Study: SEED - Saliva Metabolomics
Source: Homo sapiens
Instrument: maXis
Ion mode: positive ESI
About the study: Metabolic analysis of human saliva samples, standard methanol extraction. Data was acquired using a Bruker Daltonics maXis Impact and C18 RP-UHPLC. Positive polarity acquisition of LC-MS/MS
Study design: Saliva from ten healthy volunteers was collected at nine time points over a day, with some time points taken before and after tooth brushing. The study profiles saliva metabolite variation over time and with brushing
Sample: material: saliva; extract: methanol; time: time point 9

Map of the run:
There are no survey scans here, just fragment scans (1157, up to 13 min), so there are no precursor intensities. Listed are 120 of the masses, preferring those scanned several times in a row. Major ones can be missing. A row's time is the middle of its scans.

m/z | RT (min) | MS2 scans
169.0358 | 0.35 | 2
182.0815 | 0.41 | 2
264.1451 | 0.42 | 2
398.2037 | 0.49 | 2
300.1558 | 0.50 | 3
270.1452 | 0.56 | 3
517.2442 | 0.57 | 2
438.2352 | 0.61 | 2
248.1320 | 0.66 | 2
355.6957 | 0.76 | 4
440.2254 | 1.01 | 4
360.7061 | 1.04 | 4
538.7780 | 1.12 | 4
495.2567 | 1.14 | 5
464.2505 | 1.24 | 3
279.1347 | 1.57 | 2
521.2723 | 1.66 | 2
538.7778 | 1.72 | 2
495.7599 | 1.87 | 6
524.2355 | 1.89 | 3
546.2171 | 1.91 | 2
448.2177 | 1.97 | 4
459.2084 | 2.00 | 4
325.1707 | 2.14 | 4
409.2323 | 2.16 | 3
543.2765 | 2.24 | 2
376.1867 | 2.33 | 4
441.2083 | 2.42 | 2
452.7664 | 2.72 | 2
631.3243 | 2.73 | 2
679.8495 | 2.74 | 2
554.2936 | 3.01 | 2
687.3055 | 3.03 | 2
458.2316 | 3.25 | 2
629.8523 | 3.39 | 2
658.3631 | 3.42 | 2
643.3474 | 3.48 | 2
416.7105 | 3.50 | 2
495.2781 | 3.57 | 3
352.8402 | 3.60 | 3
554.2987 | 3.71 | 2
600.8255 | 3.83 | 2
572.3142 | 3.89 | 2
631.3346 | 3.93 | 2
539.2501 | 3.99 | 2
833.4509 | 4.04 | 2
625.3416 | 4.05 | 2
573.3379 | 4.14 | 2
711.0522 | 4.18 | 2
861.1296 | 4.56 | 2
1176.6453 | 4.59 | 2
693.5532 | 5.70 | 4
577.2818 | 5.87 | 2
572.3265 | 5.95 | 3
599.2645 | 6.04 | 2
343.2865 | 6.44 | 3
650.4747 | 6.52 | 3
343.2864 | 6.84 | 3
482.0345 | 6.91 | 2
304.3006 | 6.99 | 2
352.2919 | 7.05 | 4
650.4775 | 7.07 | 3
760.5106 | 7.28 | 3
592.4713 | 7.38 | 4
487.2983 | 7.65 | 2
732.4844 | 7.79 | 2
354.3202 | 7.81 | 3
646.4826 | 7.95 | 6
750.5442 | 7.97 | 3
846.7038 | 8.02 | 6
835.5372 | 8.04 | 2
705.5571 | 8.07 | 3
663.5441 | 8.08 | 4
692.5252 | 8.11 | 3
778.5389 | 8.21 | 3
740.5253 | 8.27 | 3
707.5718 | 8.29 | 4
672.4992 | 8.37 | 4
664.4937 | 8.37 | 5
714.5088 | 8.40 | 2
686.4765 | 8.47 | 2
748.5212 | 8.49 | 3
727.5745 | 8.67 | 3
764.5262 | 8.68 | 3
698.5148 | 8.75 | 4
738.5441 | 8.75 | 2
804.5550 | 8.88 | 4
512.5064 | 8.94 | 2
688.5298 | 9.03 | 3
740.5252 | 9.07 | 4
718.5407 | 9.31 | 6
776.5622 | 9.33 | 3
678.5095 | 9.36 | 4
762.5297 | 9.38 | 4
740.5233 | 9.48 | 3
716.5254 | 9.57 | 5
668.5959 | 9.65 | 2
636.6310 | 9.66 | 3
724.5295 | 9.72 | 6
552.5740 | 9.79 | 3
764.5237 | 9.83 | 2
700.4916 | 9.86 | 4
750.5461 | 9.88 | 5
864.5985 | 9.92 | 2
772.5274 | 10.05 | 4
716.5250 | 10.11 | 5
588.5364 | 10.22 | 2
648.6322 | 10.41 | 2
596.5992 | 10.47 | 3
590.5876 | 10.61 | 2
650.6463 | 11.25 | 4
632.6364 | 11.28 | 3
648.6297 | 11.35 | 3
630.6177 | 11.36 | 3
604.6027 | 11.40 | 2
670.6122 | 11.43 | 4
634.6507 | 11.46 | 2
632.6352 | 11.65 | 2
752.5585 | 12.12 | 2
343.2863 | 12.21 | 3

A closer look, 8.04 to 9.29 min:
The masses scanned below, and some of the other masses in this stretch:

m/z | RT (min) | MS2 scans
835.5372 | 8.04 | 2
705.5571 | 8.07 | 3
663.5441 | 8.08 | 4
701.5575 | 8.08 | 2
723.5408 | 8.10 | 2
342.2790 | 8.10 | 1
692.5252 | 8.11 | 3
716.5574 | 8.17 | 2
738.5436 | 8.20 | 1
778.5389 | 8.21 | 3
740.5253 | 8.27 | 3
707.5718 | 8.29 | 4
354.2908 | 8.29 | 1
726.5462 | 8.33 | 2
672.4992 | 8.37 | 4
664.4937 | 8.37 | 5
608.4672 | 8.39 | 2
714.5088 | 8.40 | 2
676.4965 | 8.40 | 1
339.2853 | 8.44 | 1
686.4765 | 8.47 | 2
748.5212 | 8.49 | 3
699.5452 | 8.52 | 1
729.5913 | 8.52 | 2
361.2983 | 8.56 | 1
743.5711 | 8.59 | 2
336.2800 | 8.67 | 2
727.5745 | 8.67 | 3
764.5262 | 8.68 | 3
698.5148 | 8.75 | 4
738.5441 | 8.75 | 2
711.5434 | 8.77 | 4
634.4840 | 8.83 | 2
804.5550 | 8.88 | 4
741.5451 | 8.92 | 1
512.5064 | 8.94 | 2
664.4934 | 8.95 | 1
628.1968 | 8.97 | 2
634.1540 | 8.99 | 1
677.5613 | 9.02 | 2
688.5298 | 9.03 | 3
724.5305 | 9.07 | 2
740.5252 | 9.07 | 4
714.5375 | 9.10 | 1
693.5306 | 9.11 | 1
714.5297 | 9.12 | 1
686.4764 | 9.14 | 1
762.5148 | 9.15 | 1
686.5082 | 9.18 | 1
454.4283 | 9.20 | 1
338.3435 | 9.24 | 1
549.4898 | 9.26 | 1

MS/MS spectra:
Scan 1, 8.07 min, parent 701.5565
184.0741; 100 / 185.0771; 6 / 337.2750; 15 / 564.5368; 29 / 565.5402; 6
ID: [M+H]+ of SM 34:2;O2, C39H77N2O6P (rule-based lipid annotation).
Peaks:
  564.5368 C36H70NO3+
  337.2750 C21H37O3+
  184.0741 C5H15NO4P+

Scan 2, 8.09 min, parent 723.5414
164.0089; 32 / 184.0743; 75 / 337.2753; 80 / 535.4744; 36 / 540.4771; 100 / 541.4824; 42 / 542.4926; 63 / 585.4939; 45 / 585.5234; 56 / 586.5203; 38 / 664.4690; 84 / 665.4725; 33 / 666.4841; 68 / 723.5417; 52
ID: Comes out with scan 1, and the two masses fit one molecule, C39H77N2O6P, as [M+H]+ there and [M+Na]+ here. That would make the ion C39H77N2NaO6P+.
Peaks:
  723.5417 C39H77N2NaO6P+ precursor
  666.4841 C36H70NNaO6P+ (C3H7N lost)
  664.4690 C36H68NNaO6P+ (C3H9N lost)
  164.0089 C2H8NNaO4P+

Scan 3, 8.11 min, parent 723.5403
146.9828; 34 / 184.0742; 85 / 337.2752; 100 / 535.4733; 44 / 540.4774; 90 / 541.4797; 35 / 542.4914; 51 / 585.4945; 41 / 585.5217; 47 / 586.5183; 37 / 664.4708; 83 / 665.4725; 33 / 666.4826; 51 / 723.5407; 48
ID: Elutes with scan 1, and together they fit one molecule, C39H77N2O6P, as [M+H]+ there and [M+Na]+ here. So this ion is probably C39H77N2NaO6P+.
Peaks:
  723.5407 C39H77N2NaO6P+ precursor
  666.4826 C36H70NNaO6P+ (C3H7N lost)
  664.4708 C36H68NNaO6P+ (C3H9N lost)
  146.9828 C2H5NaO4P+

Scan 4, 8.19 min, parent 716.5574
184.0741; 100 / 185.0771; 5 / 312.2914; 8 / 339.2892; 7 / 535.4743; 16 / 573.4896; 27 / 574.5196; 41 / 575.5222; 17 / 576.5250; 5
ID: Lipid: PC O-32:2 (C40H78NO7P, [M+H]+).
Peaks:
  574.5196 C37H68NO3+
  573.4896 C37H65O4+
  535.4743 C34H63O4+
  339.2892 C21H39O3+
  312.2914 C19H38NO2+
  184.0741 C5H15NO4P+

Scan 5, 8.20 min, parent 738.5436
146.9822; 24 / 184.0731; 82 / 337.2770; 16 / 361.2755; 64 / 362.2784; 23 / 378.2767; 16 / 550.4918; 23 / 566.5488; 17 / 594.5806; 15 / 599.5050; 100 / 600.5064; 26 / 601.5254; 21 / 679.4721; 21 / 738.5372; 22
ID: Elutes with scan 4, and the two masses fit one molecule, C40H78NO7P, as [M+H]+ there and [M+Na]+ here. Going by this scan only: Best ion formula, uncertain: C42H77NO7P+. (p = 0.80). Likely class: Glycerophospholipids.
Peaks:
  738.5372 C42H77NO7P+ precursor
  679.4721 C39H68O7P+ (C3H9N lost)
  601.5254 C39H69O4+
  599.5050 C39H67O4+
  566.5488 C36H72NO3+
  378.2767 C19H41NO4P+
  361.2755 C23H37O3+
  184.0731 C5H15NO4P+

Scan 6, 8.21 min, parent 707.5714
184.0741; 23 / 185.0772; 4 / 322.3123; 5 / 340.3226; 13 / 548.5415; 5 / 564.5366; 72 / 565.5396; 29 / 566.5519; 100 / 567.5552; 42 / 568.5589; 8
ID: Ion formula C38H80N2O7P+; adduct and structure open. (p = 0.96). Likely class: Organic phosphoric acids and derivatives.
Peaks:
  566.5519 C36H72NO3+
  564.5366 C36H70NO3+
  548.5415 C36H70NO2+
  340.3226 C21H42NO2+
  322.3123 C21H40NO+
  184.0741 C5H15NO4P+

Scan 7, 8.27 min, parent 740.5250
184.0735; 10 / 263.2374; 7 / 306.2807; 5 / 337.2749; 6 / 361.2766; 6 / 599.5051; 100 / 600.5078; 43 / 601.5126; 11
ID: Ion formula C41H75NO8P+; adduct and structure open. (p = 1.00).
Peaks:
  599.5051 C39H67O4+
  361.2766 C23H37O3+
  337.2749 C21H37O3+
  306.2807 C20H36NO+
  263.2374 C18H31O+
  184.0735 C5H15NO4P+

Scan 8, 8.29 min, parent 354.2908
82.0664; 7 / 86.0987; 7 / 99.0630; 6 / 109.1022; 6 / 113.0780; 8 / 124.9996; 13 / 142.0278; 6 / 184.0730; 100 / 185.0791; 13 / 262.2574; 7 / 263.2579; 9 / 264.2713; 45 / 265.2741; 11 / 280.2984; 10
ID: By mass alone: 109.1022 C8H13+, 82.0664 C5H8N+. No confident formula. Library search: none.

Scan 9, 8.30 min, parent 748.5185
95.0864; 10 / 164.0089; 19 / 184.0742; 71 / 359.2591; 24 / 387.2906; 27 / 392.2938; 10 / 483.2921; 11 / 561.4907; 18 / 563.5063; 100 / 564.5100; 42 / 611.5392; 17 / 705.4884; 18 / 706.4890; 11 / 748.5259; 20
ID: By mass alone: 95.0864 C7H11+. No confident formula. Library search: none.

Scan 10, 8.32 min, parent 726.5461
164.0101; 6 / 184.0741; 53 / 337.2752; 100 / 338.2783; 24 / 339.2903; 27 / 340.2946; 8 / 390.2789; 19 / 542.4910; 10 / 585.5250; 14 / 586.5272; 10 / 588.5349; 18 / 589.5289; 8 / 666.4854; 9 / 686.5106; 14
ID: Ion formula C41H77NO7P+; adduct and structure open. (p = 0.92).
Peaks:
  686.5106 C38H73NO7P+ (C3H4 lost)
  666.4854 C38H69NO6P+ (C3H8O lost)
  588.5349 C38H70NO3+
  585.5250 C39H69O3+
  339.2903 C21H39O3+
  337.2752 C21H37O3+
  184.0741 C5H15NO4P+
  164.0101 C4H7NO4P+

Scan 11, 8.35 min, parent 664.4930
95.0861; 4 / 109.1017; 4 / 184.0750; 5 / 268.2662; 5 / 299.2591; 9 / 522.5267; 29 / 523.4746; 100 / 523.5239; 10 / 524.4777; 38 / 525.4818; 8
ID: Lipid: PE 30:0 (C35H70NO8P, [M+H]+).
Peaks:
  523.4746 C33H63O4+
  522.5267 C34H68NO2+
  299.2591 C18H35O3+
  268.2662 C17H34NO+
  109.1017 C8H13+
  95.0861 C7H11+

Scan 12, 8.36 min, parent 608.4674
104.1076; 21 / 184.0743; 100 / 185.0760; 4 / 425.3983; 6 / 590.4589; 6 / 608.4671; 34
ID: Level 3: LPC 24:0 | C32H66NO7P | [M+H]+. Branching and the place of the chain on the backbone are not determined.
Peaks:
  608.4671 C32H67NO7P+ precursor
  590.4589 C32H65NO6P+ (H2O lost)
  425.3983 C27H53O3+
  184.0743 C5H15NO4P+
  104.1076 C5H14NO+

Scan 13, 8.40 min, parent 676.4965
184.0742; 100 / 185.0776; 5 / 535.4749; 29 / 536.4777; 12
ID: Ion formula C36H71NO8P+; adduct and structure open. (p = 1.00). Likely class: Glycerophospholipids.
Peaks:
  535.4749 C34H63O4+
  184.0742 C5H15NO4P+

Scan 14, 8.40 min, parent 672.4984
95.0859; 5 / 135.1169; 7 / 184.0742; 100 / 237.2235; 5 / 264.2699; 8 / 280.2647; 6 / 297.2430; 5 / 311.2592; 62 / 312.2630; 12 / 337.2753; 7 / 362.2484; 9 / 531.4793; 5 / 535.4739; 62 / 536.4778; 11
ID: Best ion formula, uncertain: C37H71NO7P+. (p = 0.76). Likely class: Glycerophospholipids.
Peaks:
  535.4739 C34H63O4+
  531.4793 C35H63O3+
  337.2753 C21H37O3+
  311.2592 C19H35O3+
  297.2430 C18H33O3+
  280.2647 C18H34NO+
  264.2699 C18H34N+
  237.2235 C16H29O+
  184.0742 C5H15NO4P+
  135.1169 C10H15+
  95.0859 C7H11+

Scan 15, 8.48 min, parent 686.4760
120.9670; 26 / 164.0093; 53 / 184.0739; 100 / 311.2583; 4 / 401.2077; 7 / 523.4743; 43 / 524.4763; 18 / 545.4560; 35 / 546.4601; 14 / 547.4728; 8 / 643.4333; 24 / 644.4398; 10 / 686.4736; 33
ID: Ion formula C35H70NNaO8P+; adduct and structure open. (p = 0.96). Likely class: Glycerophospholipids.
Peaks:
  686.4736 C35H70NNaO8P+ precursor
  643.4333 C33H65NaO8P+ (C2H5N lost)
  547.4728 C33H64NaO4+
  545.4560 C33H62NaO4+
  401.2077 C18H35NaO6P+
  164.0093 C2H8NNaO4P+

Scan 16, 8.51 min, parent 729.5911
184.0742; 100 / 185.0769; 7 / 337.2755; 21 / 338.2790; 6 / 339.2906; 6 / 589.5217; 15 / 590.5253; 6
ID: SM 36:2;O2, C41H81N2O6P, [M+H]+; sphingomyelin by its class-specific fragments.
Peaks:
  339.2906 C21H39O3+
  184.0742 C5H15NO4P+

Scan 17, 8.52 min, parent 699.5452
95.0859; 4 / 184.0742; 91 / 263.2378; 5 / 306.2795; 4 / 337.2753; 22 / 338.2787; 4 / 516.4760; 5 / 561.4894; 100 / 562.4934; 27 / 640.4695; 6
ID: Best ion formula, uncertain: C39H76N2O6P+.

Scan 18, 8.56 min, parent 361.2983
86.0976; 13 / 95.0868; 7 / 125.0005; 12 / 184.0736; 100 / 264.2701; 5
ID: By mass alone: 95.0868 C7H11+, 86.0976 C5H12N+. No confident formula. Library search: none.

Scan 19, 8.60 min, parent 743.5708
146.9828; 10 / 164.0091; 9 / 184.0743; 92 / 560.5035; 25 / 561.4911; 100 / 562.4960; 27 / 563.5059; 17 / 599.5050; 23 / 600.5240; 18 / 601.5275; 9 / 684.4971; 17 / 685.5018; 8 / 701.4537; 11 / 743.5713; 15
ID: Best ion formula, uncertain: C41H80N2O7P+. This ion alone may not settle the call. (p = 0.60).
Peaks:
  743.5713 C41H80N2O7P+ precursor
  684.4971 C38H71NO7P+ (C3H9N lost)
  560.5035 C36H66NO3+
  184.0743 C5H15NO4P+

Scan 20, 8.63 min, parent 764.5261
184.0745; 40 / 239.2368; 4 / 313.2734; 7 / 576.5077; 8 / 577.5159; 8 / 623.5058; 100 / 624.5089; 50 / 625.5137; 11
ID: Ion formula C43H75NO8P+; adduct and structure open. (p = 0.99). Likely class: Glycerophospholipids.
Peaks:
  623.5058 C41H67O4+
  313.2734 C19H37O3+
  239.2368 C16H31O+
  184.0745 C5H15NO4P+

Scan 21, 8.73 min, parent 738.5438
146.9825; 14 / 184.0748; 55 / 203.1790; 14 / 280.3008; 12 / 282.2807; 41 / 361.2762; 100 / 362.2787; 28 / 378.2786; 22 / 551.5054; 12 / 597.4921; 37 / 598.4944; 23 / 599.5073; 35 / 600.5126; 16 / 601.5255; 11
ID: Best ion formula, uncertain: C42H77NO7P+. (p = 0.80). Likely class: Glycerophospholipids.
Peaks:
  601.5255 C39H69O4+
  599.5073 C39H67O4+
  598.4944 C35H69NO4P+
  597.4921 C39H65O4+
  551.5054 C35H67O4+
  361.2762 C23H37O3+
  282.2807 C18H36NO+
  280.3008 C19H38N+
  203.1790 C15H23+
  184.0748 C5H15NO4P+

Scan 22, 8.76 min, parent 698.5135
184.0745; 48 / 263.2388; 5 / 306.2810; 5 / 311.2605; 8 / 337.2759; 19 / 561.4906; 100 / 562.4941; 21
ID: Likely formula C39H74NO8P ([M+H-H2O]+, ion C39H73NO7P+). (p = 0.76).
Peaks:
  561.4906 C36H65O4+
  337.2759 C21H37O3+
  311.2605 C19H35O3+
  306.2810 C20H36NO+
  263.2388 C18H31O+
  184.0745 C5H15NO4P+
Possible structures for C39H74NO8P [M+H-H2O]+ (probability):
  0.29 CCCCCC=CCC=CCCCCCCCC(=O)OCC(COP(=O)(O)OCCNC)OC(=O)CCCCCCCCCCCCCC
  0.21 CCCCCC=CCC=CCCCCCCCC(=O)OC(COC(=O)CCCCCCCCCCCCCC)COP(=O)(O)OCCNC
  0.50 none of these

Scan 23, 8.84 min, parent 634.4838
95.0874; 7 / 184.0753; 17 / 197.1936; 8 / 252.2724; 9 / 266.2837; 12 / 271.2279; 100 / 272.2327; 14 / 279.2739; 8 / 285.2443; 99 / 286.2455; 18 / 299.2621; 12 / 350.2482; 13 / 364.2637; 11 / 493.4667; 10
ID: Ion formula C34H69NO7P+; adduct and structure open. (p = 0.98). Likely class: Glycerophospholipids.
Peaks:
  493.4667 C32H61O3+
  364.2637 C18H39NO4P+
  350.2482 C17H37NO4P+
  299.2621 C21H33N+•
  285.2443 C17H33O3+
  271.2279 C16H31O3+
  266.2837 C18H36N+

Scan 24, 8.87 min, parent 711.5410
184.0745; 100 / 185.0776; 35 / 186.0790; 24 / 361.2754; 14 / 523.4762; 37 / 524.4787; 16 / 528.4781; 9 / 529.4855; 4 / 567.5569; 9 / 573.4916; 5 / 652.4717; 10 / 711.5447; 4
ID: A weak lead: SM 35:4;O2, C40H75N2O6P, [M+H]+. (p = 0.54).
Peaks:
  711.5447 C40H76N2O6P+ precursor
  652.4717 C37H67NO6P+ (C3H9N lost)
  528.4781 C35H62NO2+
  184.0745 C5H15NO4P+

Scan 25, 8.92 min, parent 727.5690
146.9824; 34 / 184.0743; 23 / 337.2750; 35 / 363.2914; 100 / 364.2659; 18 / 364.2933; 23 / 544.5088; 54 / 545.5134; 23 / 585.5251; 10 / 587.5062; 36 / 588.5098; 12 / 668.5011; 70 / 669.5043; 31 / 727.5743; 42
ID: Likely formula C39H81N2O6P ([M+Na]+, ion C39H81N2NaO6P+). A better scan would help confirm this. (p = 0.81).
Peaks:
  727.5743 C39H81N2NaO6P+ precursor
  668.5011 C36H72NNaO6P+ (C3H9N lost)
  146.9824 C2H5NaO4P+

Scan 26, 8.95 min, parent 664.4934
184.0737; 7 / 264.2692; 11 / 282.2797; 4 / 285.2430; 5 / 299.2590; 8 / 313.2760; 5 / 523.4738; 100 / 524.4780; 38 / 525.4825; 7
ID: Ion formula C35H71NO8P+; adduct and structure open. (p = 1.00). Likely class: Glycerophospholipids.
Peaks:
  523.4738 C33H63O4+
  313.2760 C19H37O3+
  299.2590 C18H35O3+
  285.2430 C17H33O3+
  282.2797 C18H36NO+
  264.2692 C18H34N+
  184.0737 C5H15NO4P+

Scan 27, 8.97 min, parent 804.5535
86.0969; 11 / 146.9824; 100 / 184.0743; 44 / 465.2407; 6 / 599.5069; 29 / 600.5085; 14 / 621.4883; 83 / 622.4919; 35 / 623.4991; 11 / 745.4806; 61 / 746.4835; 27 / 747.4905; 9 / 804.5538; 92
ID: A weak lead: PC 36:4, C44H80NO8P, [M+Na]+. (p = 0.52).
Peaks:
  804.5538 C44H80NNaO8P+ precursor
  745.4806 C41H71NaO8P+ (C3H9N lost)
  146.9824 C2H5NaO4P+
  86.0969 C5H12N+

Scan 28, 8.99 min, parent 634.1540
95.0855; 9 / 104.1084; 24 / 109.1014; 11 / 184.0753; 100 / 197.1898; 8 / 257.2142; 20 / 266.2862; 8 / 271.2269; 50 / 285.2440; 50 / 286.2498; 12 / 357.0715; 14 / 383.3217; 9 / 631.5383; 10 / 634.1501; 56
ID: By mass alone: 109.1014 C8H13+, 104.1084 C5H14NO+, 95.0855 C7H11+. No confident formula. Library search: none.

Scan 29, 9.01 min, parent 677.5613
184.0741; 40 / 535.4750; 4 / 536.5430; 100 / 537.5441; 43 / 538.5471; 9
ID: Ion formula C37H78N2O6P+; adduct and structure open. (p = 0.98). Likely class: Organic phosphoric acids and derivatives.
Peaks:
  536.5430 C35H70NO2+
  184.0741 C5H15NO4P+

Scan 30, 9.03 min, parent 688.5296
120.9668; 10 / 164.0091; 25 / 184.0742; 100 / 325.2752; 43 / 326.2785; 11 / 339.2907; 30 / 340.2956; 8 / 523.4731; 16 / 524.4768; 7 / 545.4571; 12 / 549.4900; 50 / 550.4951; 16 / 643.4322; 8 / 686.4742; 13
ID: Best ion formula, uncertain: C38H75NO7P+. (p = 0.86).
Peaks:
  549.4900 C35H65O4+
  545.4571 C35H61O4+
  523.4731 C33H63O4+
  339.2907 C21H39O3+
  325.2752 C20H37O3+
  184.0742 C5H15NO4P+

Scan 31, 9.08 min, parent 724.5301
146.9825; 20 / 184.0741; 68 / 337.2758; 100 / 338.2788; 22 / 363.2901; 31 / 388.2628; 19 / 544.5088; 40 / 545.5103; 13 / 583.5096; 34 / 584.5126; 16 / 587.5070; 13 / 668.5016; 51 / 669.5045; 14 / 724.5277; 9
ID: Best ion formula, uncertain: C41H75NO7P+. (p = 0.89).
Peaks:
  724.5277 C41H75NO7P+ precursor
  668.5016 C38H71NO6P+ (C3H4O lost)
  587.5070 C38H67O4+
  583.5096 C39H67O3+
  544.5088 C36H66NO2+
  363.2901 C23H39O3+
  337.2758 C21H37O3+
  184.0741 C5H15NO4P+

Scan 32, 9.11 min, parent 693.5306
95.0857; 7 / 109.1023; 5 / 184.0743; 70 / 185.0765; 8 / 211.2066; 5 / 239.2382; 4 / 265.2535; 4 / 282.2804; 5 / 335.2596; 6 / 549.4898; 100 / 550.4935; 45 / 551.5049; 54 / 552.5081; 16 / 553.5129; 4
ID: Ion formula C37H75NO8P+; adduct and structure open. The selected precursor is its M+1 isotope peak. (p = 0.93)

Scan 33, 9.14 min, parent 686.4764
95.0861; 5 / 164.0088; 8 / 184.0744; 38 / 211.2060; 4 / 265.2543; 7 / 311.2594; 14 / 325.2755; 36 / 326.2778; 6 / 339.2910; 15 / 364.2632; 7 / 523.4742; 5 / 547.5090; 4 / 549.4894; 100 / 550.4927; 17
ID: Best ion formula, uncertain: C37H69NO8P+. (p = 0.85). Likely class: Glycerophospholipids.
Peaks:
  549.4894 C35H65O4+
  547.5090 C36H67O3+
  523.4742 C33H63O4+
  339.2910 C21H39O3+
  325.2755 C20H37O3+
  311.2594 C19H35O3+
  265.2543 C18H33O+
  211.2060 C14H27O+
  184.0744 C5H15NO4P+
  95.0861 C7H11+

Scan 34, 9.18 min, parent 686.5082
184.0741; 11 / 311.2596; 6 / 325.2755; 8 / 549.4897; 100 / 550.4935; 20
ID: A weak lead: PE 33:1, C38H74NO8P, [M+H-H2O]+. (p = 0.51).
Peaks:
  549.4897 C35H65O4+
  325.2755 C20H37O3+
  311.2596 C19H35O3+
  184.0741 C5H15NO4P+

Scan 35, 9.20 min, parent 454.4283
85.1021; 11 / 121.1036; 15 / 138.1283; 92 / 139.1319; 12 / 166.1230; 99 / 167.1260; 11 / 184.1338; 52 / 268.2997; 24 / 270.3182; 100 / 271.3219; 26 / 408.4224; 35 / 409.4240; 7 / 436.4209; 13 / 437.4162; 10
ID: [M+H]+ of C28H55NO3; a weak lead is 10-(octadecylamino)-10-oxodecanoic acid, CCCCCCCCCCCCCCCCCCNC(=O)CCCCCCCCC(=O)O or something close to it. (p = 0.69).
Peaks:
  408.4224 C27H54NO+ (CH2O2 lost)
  270.3182 C18H40N+
  268.2997 C18H38N+
  184.1338 C10H18NO2+
  166.1230 C10H16NO+
  138.1283 C9H16N+
  85.1021 C6H13+

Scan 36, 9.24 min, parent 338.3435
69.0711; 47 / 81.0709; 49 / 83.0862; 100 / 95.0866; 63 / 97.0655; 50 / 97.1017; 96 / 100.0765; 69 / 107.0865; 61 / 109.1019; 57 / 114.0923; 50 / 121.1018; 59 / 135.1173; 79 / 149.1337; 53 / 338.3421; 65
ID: Likely formula C22H43NO ([M+H]+, ion C22H44NO+). (p = 0.96).
Peaks:
  338.3421 C22H44NO+ precursor
  149.1337 C11H17+
  135.1173 C10H15+
  121.1018 C9H13+
  114.0923 C6H12NO+
  109.1019 C8H13+
  107.0865 C8H11+
  100.0765 C5H10NO+
  97.1017 C7H13+
  97.0655 C6H9O+
  95.0866 C7H11+
  83.0862 C6H11+
  81.0709 C6H9+
  69.0711 C5H9+

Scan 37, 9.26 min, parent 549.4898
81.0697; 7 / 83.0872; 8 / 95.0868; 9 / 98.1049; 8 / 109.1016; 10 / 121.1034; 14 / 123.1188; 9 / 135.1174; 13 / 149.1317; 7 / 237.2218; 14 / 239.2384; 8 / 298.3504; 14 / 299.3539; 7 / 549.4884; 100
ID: Ion formula C35H65O4+; adduct and structure open. (p = 1.00). Likely class: Glycerolipids.
Peaks:
  549.4884 C35H65O4+ precursor
  239.2384 C16H31O+
  237.2218 C16H29O+
  135.1174 C10H15+
  109.1016 C8H13+
  95.0868 C7H11+
  81.0697 C6H9+

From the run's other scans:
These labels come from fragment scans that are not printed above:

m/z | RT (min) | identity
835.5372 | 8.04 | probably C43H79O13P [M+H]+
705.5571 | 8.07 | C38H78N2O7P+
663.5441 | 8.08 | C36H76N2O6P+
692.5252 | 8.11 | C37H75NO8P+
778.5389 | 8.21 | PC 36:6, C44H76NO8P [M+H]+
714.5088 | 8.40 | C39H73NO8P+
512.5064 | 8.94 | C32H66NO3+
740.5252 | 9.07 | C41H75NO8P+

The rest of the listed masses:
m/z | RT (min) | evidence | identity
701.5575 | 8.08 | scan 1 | SM 34:2;O2, C39H77N2O6P [M+H]+
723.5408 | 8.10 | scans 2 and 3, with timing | probably [M+Na]+ of the molecule that gives 701.5575 (SM 34:2;O2)
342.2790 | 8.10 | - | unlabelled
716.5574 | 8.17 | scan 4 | PC O-32:2, C40H78NO7P [M+H]+
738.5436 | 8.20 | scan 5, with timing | tentatively C42H77NO7P+, though it may just be [M+Na]+ of the molecule that gives 716.5574 (PC O-32:2)
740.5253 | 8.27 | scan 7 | C41H75NO8P+
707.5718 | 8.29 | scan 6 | C38H80N2O7P+
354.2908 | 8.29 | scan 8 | unlabelled
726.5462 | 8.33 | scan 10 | C41H77NO7P+
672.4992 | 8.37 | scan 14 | tentatively C37H71NO7P+
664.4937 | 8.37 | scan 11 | PE 30:0, C35H70NO8P [M+H]+
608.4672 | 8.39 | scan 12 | LPC 24:0, C32H66NO7P [M+H]+
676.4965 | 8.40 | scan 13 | C36H71NO8P+
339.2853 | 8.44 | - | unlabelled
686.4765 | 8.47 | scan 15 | C35H70NNaO8P+
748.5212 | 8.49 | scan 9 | unlabelled
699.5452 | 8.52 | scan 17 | tentatively C39H76N2O6P+
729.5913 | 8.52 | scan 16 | SM 36:2;O2, C41H81N2O6P [M+H]+
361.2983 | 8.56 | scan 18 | unlabelled
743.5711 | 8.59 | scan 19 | tentatively C41H80N2O7P+
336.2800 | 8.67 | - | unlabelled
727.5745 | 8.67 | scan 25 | probably C39H81N2O6P [M+Na]+
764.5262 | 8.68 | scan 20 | C43H75NO8P+
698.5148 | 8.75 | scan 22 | probably C39H74NO8P [M+H-H2O]+
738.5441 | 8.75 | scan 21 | tentatively C42H77NO7P+
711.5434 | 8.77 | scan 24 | tentatively SM 35:4;O2, C40H75N2O6P [M+H]+
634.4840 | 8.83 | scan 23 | C34H69NO7P+
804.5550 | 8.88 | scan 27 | tentatively PC 36:4, C44H80NO8P [M+Na]+
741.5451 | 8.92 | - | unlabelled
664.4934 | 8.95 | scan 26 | C35H71NO8P+
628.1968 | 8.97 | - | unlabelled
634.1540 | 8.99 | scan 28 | unlabelled
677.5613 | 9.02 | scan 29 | C37H78N2O6P+
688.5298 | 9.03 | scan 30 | tentatively C38H75NO7P+
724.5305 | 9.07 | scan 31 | tentatively C41H75NO7P+
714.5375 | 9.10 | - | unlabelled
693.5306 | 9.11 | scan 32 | perhaps an isotope peak of C37H75NO8P+
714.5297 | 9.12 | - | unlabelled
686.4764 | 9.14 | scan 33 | tentatively C37H69NO8P+
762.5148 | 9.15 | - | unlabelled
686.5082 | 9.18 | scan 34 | tentatively PE 33:1, C38H74NO8P [M+H-H2O]+
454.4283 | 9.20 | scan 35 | tentatively 10-(octadecylamino)-10-oxodecanoic acid or an isomer, C28H55NO3 [M+H]+, usually a lab contaminant
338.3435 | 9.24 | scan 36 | probably C22H43NO [M+H]+
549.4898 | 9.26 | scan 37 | C35H65O4+

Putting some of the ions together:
- At 8.08 min, 2 masses probably come from one molecule, SM 34:2;O2 (C39H77N2O6P): 701.5575 [M+H]+ and 723.5408 [M+Na]+.